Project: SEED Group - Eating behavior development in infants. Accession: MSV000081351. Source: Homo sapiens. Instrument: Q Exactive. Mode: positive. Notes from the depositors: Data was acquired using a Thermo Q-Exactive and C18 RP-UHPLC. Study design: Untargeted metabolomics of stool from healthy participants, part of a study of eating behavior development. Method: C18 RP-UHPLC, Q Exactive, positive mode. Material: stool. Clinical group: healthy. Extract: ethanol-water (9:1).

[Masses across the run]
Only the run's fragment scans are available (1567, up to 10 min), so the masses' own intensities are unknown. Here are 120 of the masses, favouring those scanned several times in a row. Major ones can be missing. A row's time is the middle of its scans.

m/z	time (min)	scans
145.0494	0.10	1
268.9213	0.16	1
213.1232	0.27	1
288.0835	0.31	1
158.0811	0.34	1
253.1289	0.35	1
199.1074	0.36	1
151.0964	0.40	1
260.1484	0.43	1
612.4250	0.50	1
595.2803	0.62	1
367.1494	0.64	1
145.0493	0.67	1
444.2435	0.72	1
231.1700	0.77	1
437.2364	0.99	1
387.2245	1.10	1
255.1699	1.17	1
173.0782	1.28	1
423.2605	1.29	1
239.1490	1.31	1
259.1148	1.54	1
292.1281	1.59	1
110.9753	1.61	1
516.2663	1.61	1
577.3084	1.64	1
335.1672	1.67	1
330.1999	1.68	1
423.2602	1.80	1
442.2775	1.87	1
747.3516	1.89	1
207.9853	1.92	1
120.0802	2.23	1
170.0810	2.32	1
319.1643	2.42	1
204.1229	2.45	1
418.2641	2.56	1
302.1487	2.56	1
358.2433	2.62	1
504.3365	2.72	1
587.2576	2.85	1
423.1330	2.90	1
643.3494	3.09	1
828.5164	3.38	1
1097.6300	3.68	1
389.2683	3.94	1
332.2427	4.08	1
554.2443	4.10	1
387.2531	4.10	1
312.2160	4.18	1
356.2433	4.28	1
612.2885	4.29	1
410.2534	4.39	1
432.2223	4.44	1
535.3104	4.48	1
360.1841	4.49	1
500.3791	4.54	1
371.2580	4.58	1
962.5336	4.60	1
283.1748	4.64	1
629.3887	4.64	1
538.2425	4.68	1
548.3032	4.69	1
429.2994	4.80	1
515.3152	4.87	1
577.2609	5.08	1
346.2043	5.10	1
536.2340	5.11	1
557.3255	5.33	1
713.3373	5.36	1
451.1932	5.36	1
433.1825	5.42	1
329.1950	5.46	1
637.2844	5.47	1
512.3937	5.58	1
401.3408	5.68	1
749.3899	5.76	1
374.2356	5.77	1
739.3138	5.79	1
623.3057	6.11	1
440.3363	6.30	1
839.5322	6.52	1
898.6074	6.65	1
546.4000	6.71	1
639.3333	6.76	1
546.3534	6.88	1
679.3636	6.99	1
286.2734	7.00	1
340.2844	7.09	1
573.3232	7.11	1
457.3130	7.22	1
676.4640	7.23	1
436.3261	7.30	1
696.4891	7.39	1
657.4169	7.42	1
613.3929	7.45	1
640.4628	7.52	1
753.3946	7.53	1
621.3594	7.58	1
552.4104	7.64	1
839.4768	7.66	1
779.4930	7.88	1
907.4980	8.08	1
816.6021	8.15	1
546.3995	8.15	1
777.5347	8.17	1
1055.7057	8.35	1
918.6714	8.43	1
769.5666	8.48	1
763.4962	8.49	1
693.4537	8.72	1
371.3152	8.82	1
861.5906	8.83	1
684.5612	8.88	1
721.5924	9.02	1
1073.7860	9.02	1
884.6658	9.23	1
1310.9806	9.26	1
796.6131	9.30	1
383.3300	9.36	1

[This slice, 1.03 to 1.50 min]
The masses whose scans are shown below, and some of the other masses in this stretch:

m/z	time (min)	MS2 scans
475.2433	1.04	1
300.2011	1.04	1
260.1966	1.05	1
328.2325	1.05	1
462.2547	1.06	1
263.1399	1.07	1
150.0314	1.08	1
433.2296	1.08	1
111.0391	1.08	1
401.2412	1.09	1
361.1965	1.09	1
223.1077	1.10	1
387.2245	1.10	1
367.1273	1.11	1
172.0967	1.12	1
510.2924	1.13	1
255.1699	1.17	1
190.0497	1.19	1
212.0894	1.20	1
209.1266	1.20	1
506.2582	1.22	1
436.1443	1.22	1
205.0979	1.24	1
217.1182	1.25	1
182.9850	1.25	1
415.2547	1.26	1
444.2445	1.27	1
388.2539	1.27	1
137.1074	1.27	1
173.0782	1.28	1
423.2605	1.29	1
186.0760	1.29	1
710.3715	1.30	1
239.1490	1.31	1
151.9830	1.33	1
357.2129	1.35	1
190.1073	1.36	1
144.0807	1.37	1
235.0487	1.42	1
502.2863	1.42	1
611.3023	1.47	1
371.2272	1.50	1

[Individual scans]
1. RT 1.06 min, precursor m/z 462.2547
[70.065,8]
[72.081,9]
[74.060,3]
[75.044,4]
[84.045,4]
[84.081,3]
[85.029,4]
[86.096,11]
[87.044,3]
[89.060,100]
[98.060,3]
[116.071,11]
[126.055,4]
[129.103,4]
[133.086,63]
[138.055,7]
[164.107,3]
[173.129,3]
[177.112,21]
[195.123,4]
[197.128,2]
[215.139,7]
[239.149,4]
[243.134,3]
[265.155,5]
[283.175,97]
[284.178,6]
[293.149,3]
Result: C18H40NO12+; most likely C18H36O12 as [M+NH4]+. No structure assigned.
Candidates for C18H36O12 [M+NH4]+, with the chance of each:
- OCCOCCOCCOCCOCCOCCOC1OC(CO)C(O)C(O)C1O (in silico) 20%
- other 80%
Peak assignments:
- 89.060 = C4H9O2+
- 177.112 = C8H17O4+
- 239.149 = C10H23O6+
- 283.175 = C12H27O7+

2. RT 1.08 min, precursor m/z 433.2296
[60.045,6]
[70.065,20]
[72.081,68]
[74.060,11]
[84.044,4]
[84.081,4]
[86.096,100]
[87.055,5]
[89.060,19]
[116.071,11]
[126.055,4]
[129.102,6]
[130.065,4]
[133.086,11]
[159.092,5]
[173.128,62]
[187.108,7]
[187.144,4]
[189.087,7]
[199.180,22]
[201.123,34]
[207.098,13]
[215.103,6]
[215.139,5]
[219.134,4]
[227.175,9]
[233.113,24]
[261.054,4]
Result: C18H33N4O8+; most likely C18H32N4O8 as [M+H]+. No structure assigned.
Peak assignments:
- 60.045 = C2H6NO+
- 70.065 = C4H8N+
- 72.081 = C4H10N+
- 74.060 = C3H8NO+
- 84.044 = C4H6NO+
- 84.081 = C5H10N+
- 86.096 = C5H12N+
- 87.055 = C3H7N2O+
- 89.060 = C4H9O2+
- 116.071 = C5H10NO2+
- 129.102 = C6H13N2O+
- 159.092 = C10H11N2+
- 173.128 = C8H17N2O2+
- 187.108 = C8H15N2O3+
- 187.144 = C9H19N2O2+
- 189.087 = C7H13N2O4+
- 199.180 = C11H23N2O+
- 201.123 = C9H17N2O3+
- 207.098 = C7H15N2O5+
- 215.103 = C9H15N2O4+
- 215.139 = C10H19N2O3+
- 219.134 = C9H19N2O4+
- 227.175 = C12H23N2O2+
- 233.113 = C9H17N2O5+

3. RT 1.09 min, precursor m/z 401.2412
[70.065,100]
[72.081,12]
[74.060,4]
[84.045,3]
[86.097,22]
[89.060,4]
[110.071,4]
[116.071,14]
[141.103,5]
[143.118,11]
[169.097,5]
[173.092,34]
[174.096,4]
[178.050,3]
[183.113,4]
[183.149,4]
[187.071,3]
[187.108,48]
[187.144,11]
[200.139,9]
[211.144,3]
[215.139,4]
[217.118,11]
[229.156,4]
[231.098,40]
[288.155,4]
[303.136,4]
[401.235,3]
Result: C18H33N4O6+; most likely C18H32N4O6 as [M+H]+. No structure assigned.
Peak assignments:
- 70.065 = C4H8N+
- 72.081 = C4H10N+
- 86.097 = C5H12N+
- 89.060 = C4H9O2+
- 116.071 = C5H10NO2+
- 141.103 = C7H13N2O+
- 143.118 = C7H15N2O+
- 169.097 = C8H13N2O2+
- 173.092 = C7H13N2O3+
- 187.108 = C8H15N2O3+
- 187.144 = C9H19N2O2+
- 200.139 = C9H18N3O2+
- 217.118 = C9H17N2O4+
- 231.098 = C9H15N2O5+
- 288.155 = C12H22N3O5+
- 401.235 = precursor

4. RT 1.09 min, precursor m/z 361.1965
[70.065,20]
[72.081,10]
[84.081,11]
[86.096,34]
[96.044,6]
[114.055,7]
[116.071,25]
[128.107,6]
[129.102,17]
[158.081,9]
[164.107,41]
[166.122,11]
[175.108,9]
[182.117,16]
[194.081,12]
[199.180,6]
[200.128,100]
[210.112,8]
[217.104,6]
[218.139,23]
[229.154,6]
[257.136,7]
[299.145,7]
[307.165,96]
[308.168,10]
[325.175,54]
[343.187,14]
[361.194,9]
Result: C16H29N2O7+; most likely C16H28N2O7 as [M+H]+. No structure assigned. Class: Carboxylic acids and derivatives.
Peak assignments:
- 70.065 = C4H8N+
- 72.081 = C4H10N+
- 84.081 = C5H10N+
- 86.096 = C5H12N+
- 96.044 = C5H6NO+
- 114.055 = C5H8NO2+
- 116.071 = C5H10NO2+
- 128.107 = C7H14NO+
- 129.102 = C6H13N2O+
- 158.081 = C7H12NO3+
- 164.107 = C10H14NO+
- 166.122 = C10H16NO+
- 175.108 = C7H15N2O3+
- 182.117 = C10H16NO2+
- 194.081 = C10H12NO3+
- 199.180 = C11H23N2O+
- 200.128 = C10H18NO3+
- 210.112 = C11H16NO3+
- 218.139 = C10H20NO4+
- 229.154 = C11H21N2O3+
- 307.165 = C16H23N2O4+
- 325.175 = C16H25N2O5+
- 343.187 = C16H27N2O6+
- 361.194 = precursor

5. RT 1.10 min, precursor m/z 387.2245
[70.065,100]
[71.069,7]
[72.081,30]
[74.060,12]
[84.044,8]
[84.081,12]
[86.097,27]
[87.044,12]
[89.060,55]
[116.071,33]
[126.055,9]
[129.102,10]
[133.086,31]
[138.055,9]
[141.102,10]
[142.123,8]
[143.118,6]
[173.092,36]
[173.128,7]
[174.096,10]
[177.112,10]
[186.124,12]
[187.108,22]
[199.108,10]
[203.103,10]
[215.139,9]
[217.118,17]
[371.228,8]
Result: C17H31N4O6+; most likely C17H30N4O6 as [M+H]+. No structure assigned.
Peak assignments:
- 70.065 = C4H8N+
- 72.081 = C4H10N+
- 74.060 = C3H8NO+
- 84.044 = C4H6NO+
- 84.081 = C5H10N+
- 86.097 = C5H12N+
- 87.044 = C4H7O2+
- 89.060 = C4H9O2+
- 116.071 = C5H10NO2+
- 126.055 = C6H8NO2+
- 129.102 = C6H13N2O+
- 138.055 = C7H8NO2+
- 141.102 = C7H13N2O+
- 142.123 = C8H16NO+
- 143.118 = C7H15N2O+
- 173.092 = C7H13N2O3+
- 173.128 = C8H17N2O2+
- 177.112 = C8H17O4+
- 186.124 = C8H16N3O2+
- 187.108 = C8H15N2O3+
- 199.108 = C9H15N2O3+
- 203.103 = C8H15N2O4+
- 215.139 = C10H19N2O3+
- 217.118 = C9H17N2O4+

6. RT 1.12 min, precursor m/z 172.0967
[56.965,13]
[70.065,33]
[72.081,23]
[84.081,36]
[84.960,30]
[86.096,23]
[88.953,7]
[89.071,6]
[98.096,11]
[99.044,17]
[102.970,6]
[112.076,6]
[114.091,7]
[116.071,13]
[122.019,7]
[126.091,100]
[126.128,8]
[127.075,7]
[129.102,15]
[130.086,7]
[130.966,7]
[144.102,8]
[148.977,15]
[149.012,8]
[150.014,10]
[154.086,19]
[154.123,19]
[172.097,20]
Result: C8H14NO3+; most likely C8H13NO3 as [M+H]+. No structure assigned.
Peak assignments:
- 70.065 = C4H8N+
- 72.081 = C4H10N+
- 84.081 = C5H10N+
- 86.096 = C5H12N+
- 98.096 = C6H12N+
- 99.044 = C5H7O2+
- 112.076 = C6H10NO+
- 114.091 = C6H12NO+
- 116.071 = C5H10NO2+
- 126.091 = C7H12NO+
- 127.075 = C7H11O2+
- 130.086 = C6H12NO2+
- 144.102 = C7H14NO2+
- 154.086 = C8H12NO2+
- 172.097 = precursor

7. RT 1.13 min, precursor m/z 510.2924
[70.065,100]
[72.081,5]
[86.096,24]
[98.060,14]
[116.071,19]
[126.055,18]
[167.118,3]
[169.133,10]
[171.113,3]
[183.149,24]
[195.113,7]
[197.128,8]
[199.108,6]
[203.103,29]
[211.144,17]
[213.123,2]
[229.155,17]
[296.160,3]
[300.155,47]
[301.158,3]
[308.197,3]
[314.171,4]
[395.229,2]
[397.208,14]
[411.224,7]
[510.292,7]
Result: C24H40N5O7+; most likely C24H39N5O7 as [M+H]+. No structure assigned.
Peak assignments:
- 70.065 = C4H8N+
- 72.081 = C4H10N+
- 86.096 = C5H12N+
- 98.060 = C5H8NO+
- 116.071 = C5H10NO2+
- 126.055 = C6H8NO2+
- 169.133 = C9H17N2O+
- 183.149 = C10H19N2O+
- 195.113 = C10H15N2O2+
- 197.128 = C10H17N2O2+
- 199.108 = C9H15N2O3+
- 203.103 = C8H15N2O4+
- 211.144 = C11H19N2O2+
- 229.155 = C11H21N2O3+
- 300.155 = C13H22N3O5+
- 314.171 = C14H24N3O5+
- 397.208 = C18H29N4O6+
- 411.224 = C19H31N4O6+
- 510.292 = precursor

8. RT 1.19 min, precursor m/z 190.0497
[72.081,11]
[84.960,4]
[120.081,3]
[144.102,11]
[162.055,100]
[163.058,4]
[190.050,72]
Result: C10H8NO3+; most likely C10H7NO3 as [M+H]+. No structure assigned.
Peak assignments:
- 162.055 = C9H8NO2+
- 190.050 = precursor

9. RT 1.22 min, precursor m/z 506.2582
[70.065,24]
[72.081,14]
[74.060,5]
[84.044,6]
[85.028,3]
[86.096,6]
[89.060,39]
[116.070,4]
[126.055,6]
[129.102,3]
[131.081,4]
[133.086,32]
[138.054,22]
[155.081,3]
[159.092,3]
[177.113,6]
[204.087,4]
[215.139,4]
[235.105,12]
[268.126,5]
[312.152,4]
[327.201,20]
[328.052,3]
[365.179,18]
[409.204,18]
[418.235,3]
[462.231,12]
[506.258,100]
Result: C22H37N5NaO7+; most likely C22H37N5O7 as [M+Na]+. No structure assigned.
Peak assignments:
- 70.065 = C4H8N+
- 72.081 = C4H10N+
- 74.060 = C3H8NO+
- 84.044 = C4H6NO+
- 85.028 = C4H5O2+
- 86.096 = C5H12N+
- 89.060 = C4H9O2+
- 116.070 = C5H10NO2+
- 126.055 = C6H8NO2+
- 129.102 = C6H13N2O+
- 131.081 = C5H11N2O2+
- 138.054 = C7H8NO2+
- 155.081 = C7H11N2O2+
- 159.092 = C10H11N2+
- 204.087 = C8H14NO5+
- 215.139 = C10H19N2O3+
- 235.105 = C10H16N2NaO3+
- 365.179 = C15H26N4NaO5+
- 409.204 = C17H30N4NaO6+
- 418.235 = C22H32N3O5+
- 462.231 = C20H33N5NaO6+
- 506.258 = precursor

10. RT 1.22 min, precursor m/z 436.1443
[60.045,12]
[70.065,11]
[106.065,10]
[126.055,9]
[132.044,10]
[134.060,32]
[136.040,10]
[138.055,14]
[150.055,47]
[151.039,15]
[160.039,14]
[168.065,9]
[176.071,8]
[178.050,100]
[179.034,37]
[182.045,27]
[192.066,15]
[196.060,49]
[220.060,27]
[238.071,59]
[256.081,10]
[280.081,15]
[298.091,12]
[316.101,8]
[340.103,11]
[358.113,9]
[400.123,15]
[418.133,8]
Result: Composition C17H26NO12+; not identified further.
Peak assignments:
- 60.045 = C2H6NO+
- 70.065 = C4H8N+
- 106.065 = C7H8N+
- 126.055 = C6H8NO2+
- 132.044 = C8H6NO+
- 134.060 = C8H8NO+
- 136.040 = C7H6NO2+
- 138.055 = C7H8NO2+
- 150.055 = C8H8NO2+
- 151.039 = C8H7O3+
- 160.039 = C9H6NO2+
- 168.065 = C8H10NO3+
- 176.071 = C10H10NO2+
- 178.050 = C9H8NO3+
- 179.034 = C9H7O4+
- 182.045 = C8H8NO4+
- 192.066 = C10H10NO3+
- 196.060 = C9H10NO4+
- 220.060 = C11H10NO4+
- 238.071 = C11H12NO5+
- 256.081 = C11H14NO6+
- 298.091 = C13H16NO7+
- 316.101 = C13H18NO8+
- 340.103 = C15H18NO8+
- 358.113 = C15H20NO9+
- 400.123 = C17H22NO10+
- 418.133 = C17H24NO11+

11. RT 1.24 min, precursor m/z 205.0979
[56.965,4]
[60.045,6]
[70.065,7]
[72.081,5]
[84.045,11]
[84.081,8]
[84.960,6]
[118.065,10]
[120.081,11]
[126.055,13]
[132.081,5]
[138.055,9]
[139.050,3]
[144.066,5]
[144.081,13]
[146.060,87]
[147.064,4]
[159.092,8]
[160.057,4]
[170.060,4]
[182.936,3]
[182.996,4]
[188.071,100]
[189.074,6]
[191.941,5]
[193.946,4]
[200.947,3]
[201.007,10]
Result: C11H12N2O2, [M+H]+: Tryptophan or an isomer (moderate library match). NC(Cc1c[nH]c2ccccc12)C(=O)O Ambiguous: O=C(O)CNCc1c[nH]c2ccccc12 fits too.
Peak assignments:
- 118.065 = C8H8N+
- 132.081 = C9H10N+
- 144.081 = C10H10N+
- 146.060 = C9H8NO+
- 159.092 = C10H11N2+
- 170.060 = C11H8NO+
- 188.071 = C11H10NO2+

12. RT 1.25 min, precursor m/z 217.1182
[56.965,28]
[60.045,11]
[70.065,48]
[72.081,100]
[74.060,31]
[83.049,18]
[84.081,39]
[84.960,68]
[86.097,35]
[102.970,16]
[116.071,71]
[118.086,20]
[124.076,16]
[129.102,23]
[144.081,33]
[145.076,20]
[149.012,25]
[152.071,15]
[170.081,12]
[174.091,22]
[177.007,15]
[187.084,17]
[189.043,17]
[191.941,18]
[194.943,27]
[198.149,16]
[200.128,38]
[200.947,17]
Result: Composition C9H17N2O4+; not identified further.
Peak assignments:
- 60.045 = C2H6NO+
- 70.065 = C4H8N+
- 72.081 = C4H10N+
- 74.060 = C3H8NO+
- 83.049 = C5H7O+
- 84.081 = C5H10N+
- 86.097 = C5H12N+
- 116.071 = C5H10NO2+
- 118.086 = C5H12NO2+
- 124.076 = C7H10NO+
- 129.102 = C6H13N2O+
- 145.076 = C9H9N2+
- 152.071 = C8H10NO2+
- 170.081 = C8H12NO3+

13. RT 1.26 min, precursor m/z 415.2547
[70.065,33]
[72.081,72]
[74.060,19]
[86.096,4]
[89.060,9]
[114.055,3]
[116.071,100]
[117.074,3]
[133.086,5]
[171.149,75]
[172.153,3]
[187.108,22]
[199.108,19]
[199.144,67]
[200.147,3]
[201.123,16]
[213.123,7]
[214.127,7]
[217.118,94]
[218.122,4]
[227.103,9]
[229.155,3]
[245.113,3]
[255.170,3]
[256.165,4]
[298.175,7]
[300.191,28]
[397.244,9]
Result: C19H35N4O6+; most likely C19H34N4O6 as [M+H]+. No structure assigned. Class: Carboxylic acids and derivatives.
Candidates for C19H34N4O6 [M+H]+, with the chance of each:
- CC(C)C(N)C(=O)NC(C(=O)NC(C(=O)N1CCCC1C(=O)O)C(C)O)C(C)C (in silico) 14%
- other 86%
Peak assignments:
- 70.065 = C4H8N+
- 72.081 = C4H10N+
- 74.060 = C3H8NO+
- 86.096 = C5H12N+
- 89.060 = C4H9O2+
- 116.071 = C5H10NO2+
- 171.149 = C9H19N2O+
- 187.108 = C8H15N2O3+
- 199.108 = C9H15N2O3+
- 199.144 = C10H19N2O2+
- 201.123 = C9H17N2O3+
- 213.123 = C10H17N2O3+
- 217.118 = C9H17N2O4+
- 227.103 = C10H15N2O4+
- 256.165 = C12H22N3O3+
- 298.175 = C14H24N3O4+
- 300.191 = C14H26N3O4+
- 397.244 = C19H33N4O5+

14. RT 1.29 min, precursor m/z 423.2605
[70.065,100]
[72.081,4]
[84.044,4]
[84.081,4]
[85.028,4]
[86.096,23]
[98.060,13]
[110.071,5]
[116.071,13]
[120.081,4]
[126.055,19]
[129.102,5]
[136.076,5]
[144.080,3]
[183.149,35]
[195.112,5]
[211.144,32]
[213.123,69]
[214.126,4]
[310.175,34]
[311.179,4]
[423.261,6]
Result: C21H35N4O5+; most likely C21H34N4O5 as [M+H]+. No structure assigned.
Candidates for C21H34N4O5 [M+H]+, with the chance of each:
- CC(C)CC(N)C(=O)N1CCCC1C(=O)N1CCCC1C(=O)N1CCCC1C(=O)O (in silico) 12%
- CCC(C)C(N)C(=O)N1CCCC1C(=O)N1CCCC1C(=O)N1CCCC1C(=O)O (in silico) 9%
- other 79%
Peak assignments:
- 70.065 = C4H8N+
- 72.081 = C4H10N+
- 84.044 = C4H6NO+
- 84.081 = C5H10N+
- 86.096 = C5H12N+
- 98.060 = C5H8NO+
- 110.071 = C5H8N3+
- 116.071 = C5H10NO2+
- 120.081 = C8H10N+
- 126.055 = C6H8NO2+
- 129.102 = C6H13N2O+
- 136.076 = C8H10NO+
- 183.149 = C10H19N2O+
- 195.112 = C10H15N2O2+
- 211.144 = C11H19N2O2+
- 213.123 = C10H17N2O3+
- 310.175 = C15H24N3O4+
- 423.261 = precursor

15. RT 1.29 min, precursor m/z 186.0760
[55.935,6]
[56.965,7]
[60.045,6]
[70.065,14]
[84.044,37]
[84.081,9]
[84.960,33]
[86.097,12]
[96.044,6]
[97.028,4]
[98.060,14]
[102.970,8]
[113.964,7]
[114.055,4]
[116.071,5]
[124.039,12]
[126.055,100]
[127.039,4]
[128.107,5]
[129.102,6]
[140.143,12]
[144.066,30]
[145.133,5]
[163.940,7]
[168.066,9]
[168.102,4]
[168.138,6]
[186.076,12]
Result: Composition C8H12NO4+; not identified further.
Candidates for C8H13NO5 [M+H-H2O]+, with the chance of each:
- CC(=O)NC1C2OCC(O2)C(O)C1O 17%
- other 83%
Peak assignments:
- 60.045 = C2H6NO+
- 70.065 = C4H8N+
- 84.044 = C4H6NO+
- 84.081 = C5H10N+
- 86.097 = C5H12N+
- 96.044 = C5H6NO+
- 97.028 = C5H5O2+
- 98.060 = C5H8NO+
- 114.055 = C5H8NO2+
- 116.071 = C5H10NO2+
- 124.039 = C6H6NO2+
- 126.055 = C6H8NO2+
- 127.039 = C6H7O3+
- 144.066 = C6H10NO3+
- 168.066 = C8H10NO3+
- 186.076 = precursor

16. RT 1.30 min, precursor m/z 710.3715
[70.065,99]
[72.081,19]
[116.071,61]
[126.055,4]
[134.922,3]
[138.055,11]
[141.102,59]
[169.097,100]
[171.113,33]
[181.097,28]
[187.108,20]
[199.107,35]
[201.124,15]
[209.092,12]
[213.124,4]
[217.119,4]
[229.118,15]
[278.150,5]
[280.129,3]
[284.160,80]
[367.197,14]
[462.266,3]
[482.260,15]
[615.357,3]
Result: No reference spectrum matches. No confident formula. Low-mass fragments fit 171.113 C8H15N2O2+, 169.097 C8H13N2O2+, 141.102 C7H13N2O+, 116.071 C5H10NO2+, 72.081 C4H10N+, 70.065 C4H8N+.

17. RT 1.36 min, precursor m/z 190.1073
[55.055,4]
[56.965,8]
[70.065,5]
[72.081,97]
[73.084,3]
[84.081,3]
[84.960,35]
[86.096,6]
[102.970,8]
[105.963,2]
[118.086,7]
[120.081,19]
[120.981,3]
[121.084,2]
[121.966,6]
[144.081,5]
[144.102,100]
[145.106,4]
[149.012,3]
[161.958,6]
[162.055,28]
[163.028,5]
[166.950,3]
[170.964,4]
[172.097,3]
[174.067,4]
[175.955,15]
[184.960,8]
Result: Composition C8H16NO4+; not identified further.
Peak assignments:
- 70.065 = C4H8N+
- 72.081 = C4H10N+
- 86.096 = C5H12N+
- 118.086 = C5H12NO2+
- 144.102 = C7H14NO2+

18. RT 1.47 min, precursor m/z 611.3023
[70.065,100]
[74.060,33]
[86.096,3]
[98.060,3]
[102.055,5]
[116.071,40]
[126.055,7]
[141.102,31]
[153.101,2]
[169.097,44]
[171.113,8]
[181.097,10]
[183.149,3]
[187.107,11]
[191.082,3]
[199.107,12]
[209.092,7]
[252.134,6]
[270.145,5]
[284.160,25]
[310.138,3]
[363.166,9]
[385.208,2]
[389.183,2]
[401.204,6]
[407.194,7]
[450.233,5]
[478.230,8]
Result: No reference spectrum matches. No confident formula. Low-mass fragments fit 171.113 C8H15N2O2+, 141.102 C7H13N2O+, 116.071 C5H10NO2+, 102.055 C4H8NO2+, 74.060 C3H8NO+, 70.065 C4H8N+.

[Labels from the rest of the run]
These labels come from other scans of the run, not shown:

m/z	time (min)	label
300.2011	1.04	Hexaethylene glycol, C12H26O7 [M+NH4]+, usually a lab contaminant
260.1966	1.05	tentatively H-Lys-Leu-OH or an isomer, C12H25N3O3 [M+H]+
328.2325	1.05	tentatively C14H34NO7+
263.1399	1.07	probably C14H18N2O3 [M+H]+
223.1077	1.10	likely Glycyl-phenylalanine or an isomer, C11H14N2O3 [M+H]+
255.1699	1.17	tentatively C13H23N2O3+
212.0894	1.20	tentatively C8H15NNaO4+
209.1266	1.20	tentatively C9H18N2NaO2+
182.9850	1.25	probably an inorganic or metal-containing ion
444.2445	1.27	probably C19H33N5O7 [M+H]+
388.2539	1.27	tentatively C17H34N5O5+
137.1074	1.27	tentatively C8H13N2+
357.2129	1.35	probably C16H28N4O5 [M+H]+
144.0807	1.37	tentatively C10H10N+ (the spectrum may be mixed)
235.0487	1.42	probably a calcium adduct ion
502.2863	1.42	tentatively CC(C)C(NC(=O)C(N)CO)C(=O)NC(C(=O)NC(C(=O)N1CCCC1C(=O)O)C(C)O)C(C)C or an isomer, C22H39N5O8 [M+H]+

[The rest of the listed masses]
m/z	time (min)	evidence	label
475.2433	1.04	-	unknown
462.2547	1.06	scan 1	probably C18H36O12 [M+NH4]+
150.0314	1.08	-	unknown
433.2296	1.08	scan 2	probably C18H32N4O8 [M+H]+
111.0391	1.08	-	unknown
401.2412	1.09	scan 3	probably C18H32N4O6 [M+H]+
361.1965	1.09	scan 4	probably C16H28N2O7 [M+H]+
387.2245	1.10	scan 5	probably C17H30N4O6 [M+H]+
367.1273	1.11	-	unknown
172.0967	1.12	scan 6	probably C8H13NO3 [M+H]+
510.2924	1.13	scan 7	probably C24H39N5O7 [M+H]+
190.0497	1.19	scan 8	probably C10H7NO3 [M+H]+
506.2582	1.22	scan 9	probably C22H37N5O7 [M+Na]+
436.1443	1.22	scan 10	C17H26NO12+
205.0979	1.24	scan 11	tentatively Tryptophan or an isomer, C11H12N2O2 [M+H]+
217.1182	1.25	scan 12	C9H17N2O4+
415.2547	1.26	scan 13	probably C19H34N4O6 [M+H]+
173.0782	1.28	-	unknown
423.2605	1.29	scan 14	probably C21H34N4O5 [M+H]+
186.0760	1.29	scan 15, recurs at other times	C8H12NO4+ (perhaps background, or a peak's tail)
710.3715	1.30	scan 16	unknown
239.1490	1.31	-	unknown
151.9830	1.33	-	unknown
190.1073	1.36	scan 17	C8H16NO4+
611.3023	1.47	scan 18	unknown
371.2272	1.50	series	probably a PEG-type polymer or detergent, one of a series 44.026 Da apart in neutral mass